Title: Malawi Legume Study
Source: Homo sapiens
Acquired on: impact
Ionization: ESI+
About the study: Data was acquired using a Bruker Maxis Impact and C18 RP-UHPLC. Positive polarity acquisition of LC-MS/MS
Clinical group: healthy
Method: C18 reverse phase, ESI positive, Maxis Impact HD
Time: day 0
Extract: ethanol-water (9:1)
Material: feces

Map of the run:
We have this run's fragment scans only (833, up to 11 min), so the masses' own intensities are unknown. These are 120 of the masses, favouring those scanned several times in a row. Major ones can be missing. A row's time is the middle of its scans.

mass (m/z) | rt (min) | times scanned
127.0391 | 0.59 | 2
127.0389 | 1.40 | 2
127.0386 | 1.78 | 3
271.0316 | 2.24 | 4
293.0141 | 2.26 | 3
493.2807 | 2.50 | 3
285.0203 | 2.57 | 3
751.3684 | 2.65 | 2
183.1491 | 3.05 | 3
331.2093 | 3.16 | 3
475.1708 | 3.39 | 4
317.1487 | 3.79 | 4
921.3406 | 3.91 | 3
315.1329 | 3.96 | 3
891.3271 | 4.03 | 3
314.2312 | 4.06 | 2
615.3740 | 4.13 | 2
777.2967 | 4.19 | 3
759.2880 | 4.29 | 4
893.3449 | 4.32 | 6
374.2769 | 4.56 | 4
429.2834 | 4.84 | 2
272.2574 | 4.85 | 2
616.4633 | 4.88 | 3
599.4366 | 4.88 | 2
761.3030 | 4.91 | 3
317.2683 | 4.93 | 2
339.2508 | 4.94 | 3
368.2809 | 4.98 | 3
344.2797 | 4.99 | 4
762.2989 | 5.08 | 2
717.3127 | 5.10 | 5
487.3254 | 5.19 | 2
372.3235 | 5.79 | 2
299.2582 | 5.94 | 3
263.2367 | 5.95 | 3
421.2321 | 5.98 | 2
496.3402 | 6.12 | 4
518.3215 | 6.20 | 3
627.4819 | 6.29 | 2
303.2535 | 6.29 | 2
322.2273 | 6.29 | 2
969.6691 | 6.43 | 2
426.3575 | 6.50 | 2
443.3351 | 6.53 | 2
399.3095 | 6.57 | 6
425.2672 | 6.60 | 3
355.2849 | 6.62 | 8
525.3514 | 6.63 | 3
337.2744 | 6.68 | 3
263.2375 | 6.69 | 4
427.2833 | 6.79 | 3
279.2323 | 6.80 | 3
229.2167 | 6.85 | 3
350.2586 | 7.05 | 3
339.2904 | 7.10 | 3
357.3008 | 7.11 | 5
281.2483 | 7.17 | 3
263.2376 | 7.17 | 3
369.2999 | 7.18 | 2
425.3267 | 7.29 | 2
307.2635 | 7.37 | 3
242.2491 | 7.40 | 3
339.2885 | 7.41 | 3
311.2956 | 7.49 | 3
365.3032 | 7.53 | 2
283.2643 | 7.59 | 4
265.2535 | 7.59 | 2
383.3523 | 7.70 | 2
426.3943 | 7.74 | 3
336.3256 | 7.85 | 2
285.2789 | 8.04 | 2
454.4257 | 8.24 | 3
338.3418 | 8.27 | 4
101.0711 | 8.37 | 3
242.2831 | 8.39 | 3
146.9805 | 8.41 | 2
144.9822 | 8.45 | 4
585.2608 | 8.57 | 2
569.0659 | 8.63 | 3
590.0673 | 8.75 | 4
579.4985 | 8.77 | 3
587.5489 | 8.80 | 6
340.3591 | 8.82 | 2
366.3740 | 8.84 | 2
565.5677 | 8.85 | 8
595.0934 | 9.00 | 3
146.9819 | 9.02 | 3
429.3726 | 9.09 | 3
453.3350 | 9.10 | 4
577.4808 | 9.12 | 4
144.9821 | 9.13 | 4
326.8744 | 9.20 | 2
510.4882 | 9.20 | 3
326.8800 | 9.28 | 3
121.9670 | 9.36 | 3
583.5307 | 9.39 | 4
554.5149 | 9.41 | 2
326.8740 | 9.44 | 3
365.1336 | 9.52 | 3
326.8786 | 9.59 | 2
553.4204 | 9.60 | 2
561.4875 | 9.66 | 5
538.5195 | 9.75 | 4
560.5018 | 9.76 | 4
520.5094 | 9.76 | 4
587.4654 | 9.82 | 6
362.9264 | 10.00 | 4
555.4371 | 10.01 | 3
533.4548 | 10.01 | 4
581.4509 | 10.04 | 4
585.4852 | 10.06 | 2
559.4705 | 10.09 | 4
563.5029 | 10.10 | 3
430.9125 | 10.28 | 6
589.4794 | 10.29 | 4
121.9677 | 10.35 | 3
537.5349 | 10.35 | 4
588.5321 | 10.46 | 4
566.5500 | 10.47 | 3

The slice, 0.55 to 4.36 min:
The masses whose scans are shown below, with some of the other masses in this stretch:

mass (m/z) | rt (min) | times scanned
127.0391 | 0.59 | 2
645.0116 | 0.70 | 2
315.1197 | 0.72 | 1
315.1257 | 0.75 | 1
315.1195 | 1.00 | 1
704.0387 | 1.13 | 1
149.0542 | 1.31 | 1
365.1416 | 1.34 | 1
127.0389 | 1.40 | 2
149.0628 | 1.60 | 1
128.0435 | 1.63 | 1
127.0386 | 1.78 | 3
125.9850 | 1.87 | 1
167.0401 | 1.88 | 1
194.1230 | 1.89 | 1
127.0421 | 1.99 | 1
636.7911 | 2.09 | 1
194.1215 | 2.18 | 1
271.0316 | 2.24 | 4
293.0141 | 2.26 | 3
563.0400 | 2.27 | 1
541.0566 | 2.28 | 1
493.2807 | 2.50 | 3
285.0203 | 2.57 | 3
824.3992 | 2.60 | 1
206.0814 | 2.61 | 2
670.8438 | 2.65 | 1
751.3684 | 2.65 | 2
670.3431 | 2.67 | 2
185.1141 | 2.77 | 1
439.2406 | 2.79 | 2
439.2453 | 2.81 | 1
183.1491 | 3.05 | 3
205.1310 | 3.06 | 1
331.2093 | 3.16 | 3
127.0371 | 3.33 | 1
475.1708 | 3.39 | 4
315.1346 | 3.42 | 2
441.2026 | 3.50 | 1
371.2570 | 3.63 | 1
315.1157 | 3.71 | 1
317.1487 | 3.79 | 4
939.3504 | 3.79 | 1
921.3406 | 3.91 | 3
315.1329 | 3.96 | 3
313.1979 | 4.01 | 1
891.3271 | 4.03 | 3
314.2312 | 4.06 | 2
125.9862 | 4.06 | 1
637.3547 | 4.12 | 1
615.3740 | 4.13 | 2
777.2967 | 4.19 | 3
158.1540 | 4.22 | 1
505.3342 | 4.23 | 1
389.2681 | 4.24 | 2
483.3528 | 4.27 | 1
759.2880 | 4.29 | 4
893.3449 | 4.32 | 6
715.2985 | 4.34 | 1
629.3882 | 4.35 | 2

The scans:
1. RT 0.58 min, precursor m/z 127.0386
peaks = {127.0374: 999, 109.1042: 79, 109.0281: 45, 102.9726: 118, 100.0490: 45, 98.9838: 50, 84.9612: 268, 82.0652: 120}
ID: Mass differences fit H2O to 109.0281.

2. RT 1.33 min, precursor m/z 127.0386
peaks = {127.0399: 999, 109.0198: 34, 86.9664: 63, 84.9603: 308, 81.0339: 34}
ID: Best ion formula, uncertain: C6H7O3+.

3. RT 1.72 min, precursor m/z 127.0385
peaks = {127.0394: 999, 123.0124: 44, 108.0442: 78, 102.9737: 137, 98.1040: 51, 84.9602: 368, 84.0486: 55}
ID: Likely inorganic or metal-containing ion. Confidence 0.80.

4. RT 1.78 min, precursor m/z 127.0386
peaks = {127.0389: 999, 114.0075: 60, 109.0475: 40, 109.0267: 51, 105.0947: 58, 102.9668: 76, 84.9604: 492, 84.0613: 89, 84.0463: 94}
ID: Best ion formula, uncertain: C6H7O3+. The call may need more than this one scan.

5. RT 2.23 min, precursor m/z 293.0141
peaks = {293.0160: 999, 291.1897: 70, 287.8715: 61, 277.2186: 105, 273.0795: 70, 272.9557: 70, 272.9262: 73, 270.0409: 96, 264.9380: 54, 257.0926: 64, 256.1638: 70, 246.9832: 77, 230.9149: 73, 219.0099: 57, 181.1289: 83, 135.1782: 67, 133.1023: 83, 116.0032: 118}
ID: Best ion formula, uncertain: C9H10N4NaO2S2+. This scan alone may not settle the call.

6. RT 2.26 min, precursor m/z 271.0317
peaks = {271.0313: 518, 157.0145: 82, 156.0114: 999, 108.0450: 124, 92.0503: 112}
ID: [M+H]+, C9H10N4O2S2, Cc1nnc(NS(=O)(=O)c2ccc(N)cc2)s1, sulfamethizole [level 2]. Class: Benzenoids / Benzene and substituted derivatives.
Annotated peaks:
m/z 271.0313 C9H11N4O2S2+ (precursor)
m/z 156.0114 C6H6NO2S+ (piece *S(=O)(=O)c1ccc(N)cc1)
m/z 108.0450 C6H6NO+
m/z 92.0503 C6H6N+ (piece *c1ccc(N)cc1)

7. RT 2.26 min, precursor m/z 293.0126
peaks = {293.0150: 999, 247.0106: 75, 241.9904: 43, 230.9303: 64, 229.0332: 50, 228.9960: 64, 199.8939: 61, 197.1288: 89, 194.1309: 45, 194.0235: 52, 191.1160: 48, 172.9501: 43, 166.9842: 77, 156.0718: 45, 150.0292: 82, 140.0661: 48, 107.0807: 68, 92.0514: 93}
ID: Comes out with scan 6, and together they fit one molecule, C9H10N4O2S2, as [M+H]+ there and [M+Na]+ here. The ion is then C9H10N4NaO2S2+.

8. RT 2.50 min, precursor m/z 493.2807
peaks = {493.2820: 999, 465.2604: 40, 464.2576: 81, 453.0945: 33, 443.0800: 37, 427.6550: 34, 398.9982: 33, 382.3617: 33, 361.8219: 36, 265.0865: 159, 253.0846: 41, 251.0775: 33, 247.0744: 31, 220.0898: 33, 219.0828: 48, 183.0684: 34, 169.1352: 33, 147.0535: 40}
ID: [M+H]+ of C28H36N4O4; a weak lead is O=C1C2c3cc(ccc3OC2c2ccc(O)cc2)C2CC(O)=NCCCN1CCCCNCCCN2 or something close to it. This scan alone may not settle the call. Confidence 0.51.
Chance of each structure for C28H36N4O4 [M+H]+:
O=C1C2c3cc(ccc3OC2c2ccc(O)cc2)C2CC(O)=NCCCN1CCCCNCCCN2 0.30
O=C1CC2NCCCCNCCCN(CCCN1)C(=O)C1c3cc2ccc3OC1c1ccc(O)cc1 0.07
O=C1CC2NCCCNCCCCN(CCCN1)C(=O)C=Cc1ccc(O)c(c1)Oc1ccc2cc1 0.06
O=C1CC2NCCCNCCCCN(CCCN1)C(=O)C1c3c(cccc32)OC1c1ccc(O)cc1 0.05
not listed 0.52
Annotated peaks:
m/z 493.2820 C28H37N4O4+ (precursor)
m/z 464.2576 C27H34N3O4+
m/z 265.0865 C17H13O3+
m/z 251.0775 C10H11N4O4+
m/z 247.0744 C17H11O2+

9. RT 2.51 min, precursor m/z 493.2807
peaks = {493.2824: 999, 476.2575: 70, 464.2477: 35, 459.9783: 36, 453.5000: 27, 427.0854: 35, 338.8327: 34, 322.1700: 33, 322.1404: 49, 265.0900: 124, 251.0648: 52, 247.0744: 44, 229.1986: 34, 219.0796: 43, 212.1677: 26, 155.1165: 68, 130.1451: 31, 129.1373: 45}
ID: Ion formula C28H37N4O4+; adduct and structure open. This scan alone may not settle the call.

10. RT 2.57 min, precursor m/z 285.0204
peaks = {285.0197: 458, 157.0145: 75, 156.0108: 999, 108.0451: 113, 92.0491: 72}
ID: Likely Sulfachloropyridazine, Nc1ccc(S(=O)(=O)Nc2ccc(Cl)nn2)cc1 (C10H9ClN4O2S, [M+H]+). Confidence 0.88. Class: Benzene and substituted derivatives.
Chance of each structure for C10H9ClN4O2S [M+H]+:
Sulfachloropyridazine, Nc1ccc(S(=O)(=O)Nc2ccc(Cl)nn2)cc1 0.88
Sulfaclozine, Nc1ccc(S(=O)(=O)Nc2cncc(Cl)n2)cc1 0.04
not listed 0.08
Annotated peaks:
m/z 285.0197 C10H10ClN4O2S+ (precursor)
m/z 156.0108 C6H6NO2S+ (piece *S(=O)(=O)c1ccc(N)cc1)
m/z 108.0451 C6H6NO+
m/z 92.0491 C6H6N+ (piece *c1ccc(N)cc1)

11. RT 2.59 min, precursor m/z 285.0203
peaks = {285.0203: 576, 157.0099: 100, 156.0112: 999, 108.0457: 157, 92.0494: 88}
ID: [M+H]+ of C10H9ClN4O2S; best candidate, uncertain: Sulfachloropyridazine, Nc1ccc(S(=O)(=O)Nc2ccc(Cl)nn2)cc1. Confidence 0.53. Class: Benzene and substituted derivatives. This scan alone may not settle the call.
Chance of each structure for C10H9ClN4O2S [M+H]+:
Sulfachloropyridazine, Nc1ccc(S(=O)(=O)Nc2ccc(Cl)nn2)cc1 0.53
Sulfaclozine, Nc1ccc(S(=O)(=O)Nc2cncc(Cl)n2)cc1 0.32
sulfachlorpyrazine, Nc1ccc(S(=O)(=O)Nc2cnc(Cl)cn2)cc1 0.03
not listed 0.12
Annotated peaks:
m/z 285.0203 C10H10ClN4O2S+ (precursor)
m/z 156.0112 C6H6NO2S+
m/z 108.0457 C6H6NO+
m/z 92.0494 C6H6N+

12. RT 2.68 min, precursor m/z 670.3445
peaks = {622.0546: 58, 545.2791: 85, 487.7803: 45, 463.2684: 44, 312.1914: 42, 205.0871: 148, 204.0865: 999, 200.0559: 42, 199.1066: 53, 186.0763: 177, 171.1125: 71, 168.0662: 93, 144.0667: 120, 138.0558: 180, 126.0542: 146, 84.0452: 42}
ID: Best ion formula, uncertain: C33H52NO13+. Confidence 0.55.
Annotated peaks:
m/z 545.2791 C30H41O9+
m/z 463.2684 C26H39O7+
m/z 204.0865 C8H14NO5+
m/z 200.0559 C8H10NO5+
m/z 186.0763 C8H12NO4+
m/z 168.0662 C8H10NO3+
m/z 144.0667 C6H10NO3+
m/z 138.0558 C7H8NO2+
m/z 126.0542 C6H8NO2+
m/z 84.0452 C4H6NO+

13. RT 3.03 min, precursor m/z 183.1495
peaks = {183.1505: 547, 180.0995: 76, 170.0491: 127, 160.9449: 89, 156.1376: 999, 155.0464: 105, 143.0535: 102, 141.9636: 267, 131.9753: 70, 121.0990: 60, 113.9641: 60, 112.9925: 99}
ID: Ion C10H19N2O+, likely [M+H]+ of C10H18N2O; structure open. This scan alone may not settle the call. Confidence 0.88.
Annotated peaks:
m/z 183.1505 C10H19N2O+ (precursor)
m/z 156.1376 C9H18NO+

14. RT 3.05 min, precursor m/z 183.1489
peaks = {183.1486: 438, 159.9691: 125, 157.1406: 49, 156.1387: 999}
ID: Ion C10H19N2O+, likely [M+H]+ of C10H18N2O; structure open. This scan alone may not settle the call. Confidence 0.86.
Annotated peaks:
m/z 183.1486 C10H19N2O+ (precursor)
m/z 156.1387 C9H18NO+

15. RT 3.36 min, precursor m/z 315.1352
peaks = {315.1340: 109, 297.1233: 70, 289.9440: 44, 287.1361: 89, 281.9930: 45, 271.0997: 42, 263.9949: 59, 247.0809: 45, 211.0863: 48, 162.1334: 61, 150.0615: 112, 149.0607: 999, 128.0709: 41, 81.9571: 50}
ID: Ion C17H19N2O4+, likely [M+H]+ of C17H18N2O4; structure open. Confidence 0.83.
Annotated peaks:
m/z 315.1340 C17H19N2O4+ (precursor)
m/z 297.1233 C17H17N2O3+
m/z 211.0863 C13H11N2O+
m/z 149.0607 C9H9O2+
m/z 128.0709 C6H10NO2+

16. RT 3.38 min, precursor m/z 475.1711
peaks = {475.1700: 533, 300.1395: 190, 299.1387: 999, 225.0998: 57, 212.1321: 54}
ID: Formula candidates: C23H27N2O9+, score 0.18. Mass differences fit C6H8O6 to 299.1387.

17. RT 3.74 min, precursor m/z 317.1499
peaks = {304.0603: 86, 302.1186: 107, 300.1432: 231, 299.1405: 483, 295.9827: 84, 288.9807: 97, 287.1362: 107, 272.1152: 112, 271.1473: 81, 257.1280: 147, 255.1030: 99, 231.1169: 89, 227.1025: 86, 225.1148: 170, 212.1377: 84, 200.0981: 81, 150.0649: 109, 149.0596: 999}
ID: Ion C17H21N2O4+, likely [M+H]+ of C17H20N2O4; structure open. Confidence 0.84.
Annotated peaks:
m/z 299.1405 C17H19N2O3+
m/z 257.1280 C15H17N2O2+
m/z 255.1030 C16H15O3+
m/z 227.1025 C10H15N2O4+
m/z 149.0596 C9H9O2+

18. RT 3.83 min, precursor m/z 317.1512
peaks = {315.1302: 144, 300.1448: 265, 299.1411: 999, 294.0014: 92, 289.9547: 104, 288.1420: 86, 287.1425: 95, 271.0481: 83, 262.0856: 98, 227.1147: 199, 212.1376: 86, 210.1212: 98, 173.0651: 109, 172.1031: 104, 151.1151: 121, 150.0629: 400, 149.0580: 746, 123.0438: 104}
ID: Ion C17H21N2O4+, likely [M+H]+ of C17H20N2O4; structure open. This scan alone may not settle the call. Confidence 0.84.
Annotated peaks:
m/z 299.1411 C17H19N2O3+
m/z 123.0438 C7H7O2+

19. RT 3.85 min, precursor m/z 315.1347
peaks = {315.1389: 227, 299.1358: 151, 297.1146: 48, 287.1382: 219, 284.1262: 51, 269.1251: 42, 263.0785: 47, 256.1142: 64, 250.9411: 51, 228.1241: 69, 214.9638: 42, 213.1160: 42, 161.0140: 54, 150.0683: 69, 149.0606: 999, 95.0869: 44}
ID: Ion C17H19N2O4+, likely [M+H]+ of C17H18N2O4; structure open. Confidence 0.79.
Annotated peaks:
m/z 287.1382 C16H19N2O3+
m/z 149.0606 C9H9O2+
m/z 95.0869 C7H11+

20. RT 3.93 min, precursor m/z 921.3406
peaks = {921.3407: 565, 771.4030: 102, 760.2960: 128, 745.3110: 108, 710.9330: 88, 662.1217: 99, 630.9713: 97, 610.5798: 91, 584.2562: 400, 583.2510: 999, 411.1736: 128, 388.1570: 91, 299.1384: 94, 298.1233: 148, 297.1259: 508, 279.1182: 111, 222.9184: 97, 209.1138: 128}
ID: Best ion formula, uncertain: C42H58NaO21+. This scan alone may not settle the call. Confidence 0.74.
Annotated peaks:
m/z 921.3407 C42H58NaO21+ (precursor)
m/z 299.1384 C20H20NaO+
m/z 209.1138 C10H18NaO3+

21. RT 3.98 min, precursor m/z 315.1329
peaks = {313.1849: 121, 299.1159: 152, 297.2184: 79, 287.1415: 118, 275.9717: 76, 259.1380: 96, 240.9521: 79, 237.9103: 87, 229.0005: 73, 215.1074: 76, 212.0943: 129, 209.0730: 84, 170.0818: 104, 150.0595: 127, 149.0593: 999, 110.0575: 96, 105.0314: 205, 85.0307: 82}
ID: Ion C17H19N2O4+, likely [M+H]+ of C17H18N2O4; structure open. This scan alone may not settle the call. Confidence 0.85.
Annotated peaks:
m/z 287.1415 C16H19N2O3+
m/z 215.1074 C14H15O2+
m/z 170.0818 C8H12NO3+
m/z 149.0593 C9H9O2+

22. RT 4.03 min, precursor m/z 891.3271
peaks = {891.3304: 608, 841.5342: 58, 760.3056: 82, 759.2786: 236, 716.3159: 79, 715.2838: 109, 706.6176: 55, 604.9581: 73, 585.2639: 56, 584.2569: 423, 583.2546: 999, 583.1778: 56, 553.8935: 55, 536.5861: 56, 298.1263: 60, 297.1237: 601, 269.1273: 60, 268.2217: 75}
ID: Best ion formula, uncertain: C41H56NaO20+. Confidence 0.53.
Annotated peaks:
m/z 891.3304 C41H56NaO20+ (precursor)
m/z 759.2786 C36H48NaO16+
m/z 297.1237 C20H18NaO+

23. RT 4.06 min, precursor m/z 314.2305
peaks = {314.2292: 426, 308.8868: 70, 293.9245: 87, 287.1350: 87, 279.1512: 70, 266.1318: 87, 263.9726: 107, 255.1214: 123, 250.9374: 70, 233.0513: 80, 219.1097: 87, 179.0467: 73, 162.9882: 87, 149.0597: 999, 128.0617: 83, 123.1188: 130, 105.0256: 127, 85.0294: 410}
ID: Ion formula C17H32NO4+; adduct and structure open. This scan alone may not settle the call. Confidence 0.94.
Annotated peaks:
m/z 314.2292 C17H32NO4+ (precursor)
m/z 149.0597 C9H9O2+
m/z 85.0294 C4H5O2+

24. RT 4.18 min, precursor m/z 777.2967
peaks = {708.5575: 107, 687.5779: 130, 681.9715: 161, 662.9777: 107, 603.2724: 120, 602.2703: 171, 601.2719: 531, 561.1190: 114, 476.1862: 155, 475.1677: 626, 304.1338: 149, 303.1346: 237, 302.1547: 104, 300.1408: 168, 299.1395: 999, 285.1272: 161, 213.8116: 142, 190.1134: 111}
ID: Ion C39H45N4O13+, likely [M+H]+ of C39H44N4O13; structure open. Confidence 0.72. Class: Tetrapyrroles and derivatives. This scan alone may not settle the call.
Annotated peaks:
m/z 303.1346 C16H19N2O4+
m/z 299.1395 C17H19N2O3+

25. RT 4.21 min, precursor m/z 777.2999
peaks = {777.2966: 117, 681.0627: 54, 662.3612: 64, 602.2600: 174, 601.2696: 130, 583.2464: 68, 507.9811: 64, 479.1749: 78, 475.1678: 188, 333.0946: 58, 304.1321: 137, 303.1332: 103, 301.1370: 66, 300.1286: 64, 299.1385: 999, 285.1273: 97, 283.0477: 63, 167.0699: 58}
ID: Best ion formula, uncertain: C39H45N4O13+. Confidence 0.53. Class: Tetrapyrroles and derivatives.
Annotated peaks:
m/z 777.2966 C39H45N4O13+ (precursor)
m/z 304.1321 C20H18NO2+
m/z 303.1332 C16H19N2O4+
m/z 300.1286 C10H22NO9+
m/z 299.1385 C17H19N2O3+
m/z 167.0699 C9H11O3+

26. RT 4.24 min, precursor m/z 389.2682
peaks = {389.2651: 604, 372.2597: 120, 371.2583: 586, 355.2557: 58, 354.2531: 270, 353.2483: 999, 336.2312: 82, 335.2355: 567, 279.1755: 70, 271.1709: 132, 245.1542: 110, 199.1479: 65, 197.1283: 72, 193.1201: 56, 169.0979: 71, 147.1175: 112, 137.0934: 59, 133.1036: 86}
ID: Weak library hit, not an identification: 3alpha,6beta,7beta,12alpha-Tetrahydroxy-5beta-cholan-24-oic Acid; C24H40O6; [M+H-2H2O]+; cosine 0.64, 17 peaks. Mass differences fit H2O to 371.2583, 2 H2O to 353.2483, 3 H2O to 335.2355. Fragments with one fitting formula: 147.1175 C11H15+.

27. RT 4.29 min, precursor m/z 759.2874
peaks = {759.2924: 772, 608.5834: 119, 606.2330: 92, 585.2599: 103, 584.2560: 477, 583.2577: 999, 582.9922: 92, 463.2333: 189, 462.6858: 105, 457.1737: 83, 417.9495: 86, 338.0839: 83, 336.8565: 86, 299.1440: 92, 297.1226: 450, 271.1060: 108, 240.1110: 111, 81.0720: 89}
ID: Ion C39H43N4O12+, likely [M+H]+ of C39H42N4O12; structure open. Confidence 0.78. Class: Tetrapyrroles and derivatives. This scan alone may not settle the call.
Annotated peaks:
m/z 759.2924 C39H43N4O12+ (precursor)
m/z 297.1226 C17H17N2O3+

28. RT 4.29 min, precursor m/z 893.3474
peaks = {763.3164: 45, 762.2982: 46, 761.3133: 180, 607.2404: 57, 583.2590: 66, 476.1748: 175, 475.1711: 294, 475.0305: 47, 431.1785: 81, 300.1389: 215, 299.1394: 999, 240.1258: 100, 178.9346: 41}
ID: Ion C44H53N4O16+, likely [M+H]+ of C44H52N4O16; structure open. Confidence 0.75.
Chance of each structure for C44H52N4O16 [M+H]+:
C=CC1=C(C)C(=Cc2c(C)c(CCC(=O)O)c(Cc3[nH]c(C=C4NC(=O)C(C)=C4C=C)c(C)c3CCC(=O)OC3OCC(O)C(O)C3O)n2C2OC(C(=O)O)C(O)C(O)C2O)NC1=O (in silico) 0.04
C=CC1=C(C)C(=Cc2[nH]c(Cc3[nH]c(C=C4NC(=O)C(C)=C4C=C)c(C)c3CCC(=O)OC3OCC(O)C(O)C3O)c(CCC(=O)OC3OC(C(=O)O)C(O)C(O)C3O)c2C)NC1=O (in silico) 0.03
C=CC1=C(C)C(=Cc2c(C)c(CCC(=O)O)c(Cc3[nH]c(C=C4NC(=O)C(C)=C4C=C)c(C)c3CCC(=O)OC3OC(C(=O)O)C(O)C(O)C3O)n2C2OC(CO)C(O)C2O)NC1=O (in silico) 0.03
not listed 0.90
Annotated peaks:
m/z 299.1394 C17H19N2O3+

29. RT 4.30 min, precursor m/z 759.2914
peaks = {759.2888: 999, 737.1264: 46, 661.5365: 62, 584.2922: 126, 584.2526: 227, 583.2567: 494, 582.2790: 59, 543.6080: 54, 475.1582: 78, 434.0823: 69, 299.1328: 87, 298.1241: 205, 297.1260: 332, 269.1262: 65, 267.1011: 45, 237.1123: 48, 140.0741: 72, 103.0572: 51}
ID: Ion C39H43N4O12+, likely [M+H]+ of C39H42N4O12; structure open. Confidence 0.75. Class: Tetrapyrroles and derivatives. This scan alone may not settle the call.
Annotated peaks:
m/z 759.2888 C39H43N4O12+ (precursor)
m/z 584.2922 C38H38N3O3+
m/z 583.2567 C33H35N4O6+
m/z 434.0823 C18H16N3O10+
m/z 267.1011 C17H15O3+

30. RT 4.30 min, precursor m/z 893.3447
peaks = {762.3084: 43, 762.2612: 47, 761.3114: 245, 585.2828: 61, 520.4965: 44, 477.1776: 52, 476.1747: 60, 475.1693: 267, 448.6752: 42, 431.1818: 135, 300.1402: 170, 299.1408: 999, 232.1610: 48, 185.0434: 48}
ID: Ion C44H53N4O16+, likely [M+H]+ of C44H52N4O16; structure open. Confidence 0.75.
Chance of each structure for C44H52N4O16 [M+H]+:
C=CC1=C(C)C(=Cc2c(C)c(CCC(=O)O)c(Cc3[nH]c(C=C4NC(=O)C(C)=C4C=C)c(C)c3CCC(=O)OC3OCC(O)C(O)C3O)n2C2OC(C(=O)O)C(O)C(O)C2O)NC1=O (in silico) 0.04
C=CC1=C(C)C(=Cc2[nH]c(Cc3[nH]c(C=C4NC(=O)C(C)=C4C=C)c(C)c3CCC(=O)OC3OCC(O)C(O)C3O)c(CCC(=O)OC3OC(C(=O)O)C(O)C(O)C3O)c2C)NC1=O (in silico) 0.03
C=CC1=C(C)C(=Cc2c(C)c(CCC(=O)O)c(Cc3[nH]c(C=C4NC(=O)C(C)=C4C=C)c(C)c3CCC(=O)OC3OC(C(=O)O)C(O)C(O)C3O)n2C2OC(CO)C(O)C2O)NC1=O (in silico) 0.03
not listed 0.90

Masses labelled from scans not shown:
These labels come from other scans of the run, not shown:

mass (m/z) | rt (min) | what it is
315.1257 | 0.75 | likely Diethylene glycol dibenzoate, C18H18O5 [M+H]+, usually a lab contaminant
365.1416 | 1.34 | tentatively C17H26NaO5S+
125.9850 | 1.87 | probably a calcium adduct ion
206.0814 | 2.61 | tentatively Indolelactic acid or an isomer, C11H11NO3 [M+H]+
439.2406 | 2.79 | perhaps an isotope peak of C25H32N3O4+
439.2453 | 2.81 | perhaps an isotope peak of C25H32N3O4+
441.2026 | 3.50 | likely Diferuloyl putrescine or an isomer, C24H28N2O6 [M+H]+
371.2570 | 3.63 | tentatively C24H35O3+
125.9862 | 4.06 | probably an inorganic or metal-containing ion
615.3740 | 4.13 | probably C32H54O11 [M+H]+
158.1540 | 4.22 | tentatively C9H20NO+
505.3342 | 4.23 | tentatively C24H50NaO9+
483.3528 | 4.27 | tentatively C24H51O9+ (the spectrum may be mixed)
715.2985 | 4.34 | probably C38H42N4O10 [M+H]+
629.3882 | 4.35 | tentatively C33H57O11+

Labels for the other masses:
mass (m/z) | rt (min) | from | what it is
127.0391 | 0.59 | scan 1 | unlabelled
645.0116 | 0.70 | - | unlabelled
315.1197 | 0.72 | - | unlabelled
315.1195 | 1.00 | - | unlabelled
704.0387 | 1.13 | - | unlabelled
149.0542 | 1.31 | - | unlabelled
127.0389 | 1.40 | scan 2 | tentatively C6H7O3+
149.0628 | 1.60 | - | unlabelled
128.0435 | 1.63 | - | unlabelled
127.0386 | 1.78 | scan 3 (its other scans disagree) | probably an inorganic or metal-containing ion
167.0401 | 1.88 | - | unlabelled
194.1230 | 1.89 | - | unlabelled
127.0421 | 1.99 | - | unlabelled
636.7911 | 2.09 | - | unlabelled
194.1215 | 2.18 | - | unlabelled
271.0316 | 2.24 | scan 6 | putatively sulfamethizole, C9H10N4O2S2 [M+H]+, often an added standard
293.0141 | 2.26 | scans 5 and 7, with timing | probably [M+Na]+ of the molecule that gives 271.0316 (putatively sulfamethizole), often an added standard
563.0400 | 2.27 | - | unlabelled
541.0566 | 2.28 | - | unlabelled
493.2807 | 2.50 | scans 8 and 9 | tentatively O=C1C2c3cc(ccc3OC2c2ccc(O)cc2)C2CC(O)=NCCCN1CCCCNCCCN2 or an isomer, C28H36N4O4 [M+H]+
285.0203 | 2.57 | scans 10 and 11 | likely Sulfachloropyridazine, C10H9ClN4O2S [M+H]+, often an added standard
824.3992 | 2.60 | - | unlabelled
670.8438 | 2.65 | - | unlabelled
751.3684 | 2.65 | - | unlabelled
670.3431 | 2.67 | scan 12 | tentatively C33H52NO13+
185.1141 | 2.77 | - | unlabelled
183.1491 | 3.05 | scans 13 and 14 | probably C10H18N2O [M+H]+
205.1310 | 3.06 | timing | probably [M+Na]+ of the molecule that gives 183.1491 (C10H18N2O)
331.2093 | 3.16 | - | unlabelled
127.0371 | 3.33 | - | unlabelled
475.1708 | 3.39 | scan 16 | unlabelled
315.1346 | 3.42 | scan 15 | probably C17H18N2O4 [M+H]+
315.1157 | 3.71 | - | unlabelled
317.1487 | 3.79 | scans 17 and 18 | probably C17H20N2O4 [M+H]+
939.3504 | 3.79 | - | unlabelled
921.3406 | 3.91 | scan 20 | tentatively C42H58NaO21+
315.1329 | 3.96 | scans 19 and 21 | probably C17H18N2O4 [M+H]+
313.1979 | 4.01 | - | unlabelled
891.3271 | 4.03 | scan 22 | tentatively C41H56NaO20+
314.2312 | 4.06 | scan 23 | probably C17H32NO4+
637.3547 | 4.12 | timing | probably [M+Na]+ of the molecule that gives 615.3740 (C32H54O11)
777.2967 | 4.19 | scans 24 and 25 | probably C39H44N4O13 [M+H]+
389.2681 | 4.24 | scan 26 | unlabelled
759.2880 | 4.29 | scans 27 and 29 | probably C39H42N4O12 [M+H]+
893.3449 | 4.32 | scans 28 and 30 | probably C44H52N4O16 [M+H]+

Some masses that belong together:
- At 2.24 min, 2 masses probably come from one molecule, putatively sulfamethizole (C9H10N4O2S2), often an added standard: 271.0316 [M+H]+ and 293.0141 [M+Na]+.
- At 3.05 min, 2 masses probably come from one molecule, C10H18N2O: 183.1491 [M+H]+ and 205.1310 [M+Na]+.
- At 4.13 min, 2 masses probably come from one molecule, C32H54O11: 615.3740 [M+H]+ and 637.3547 [M+Na]+.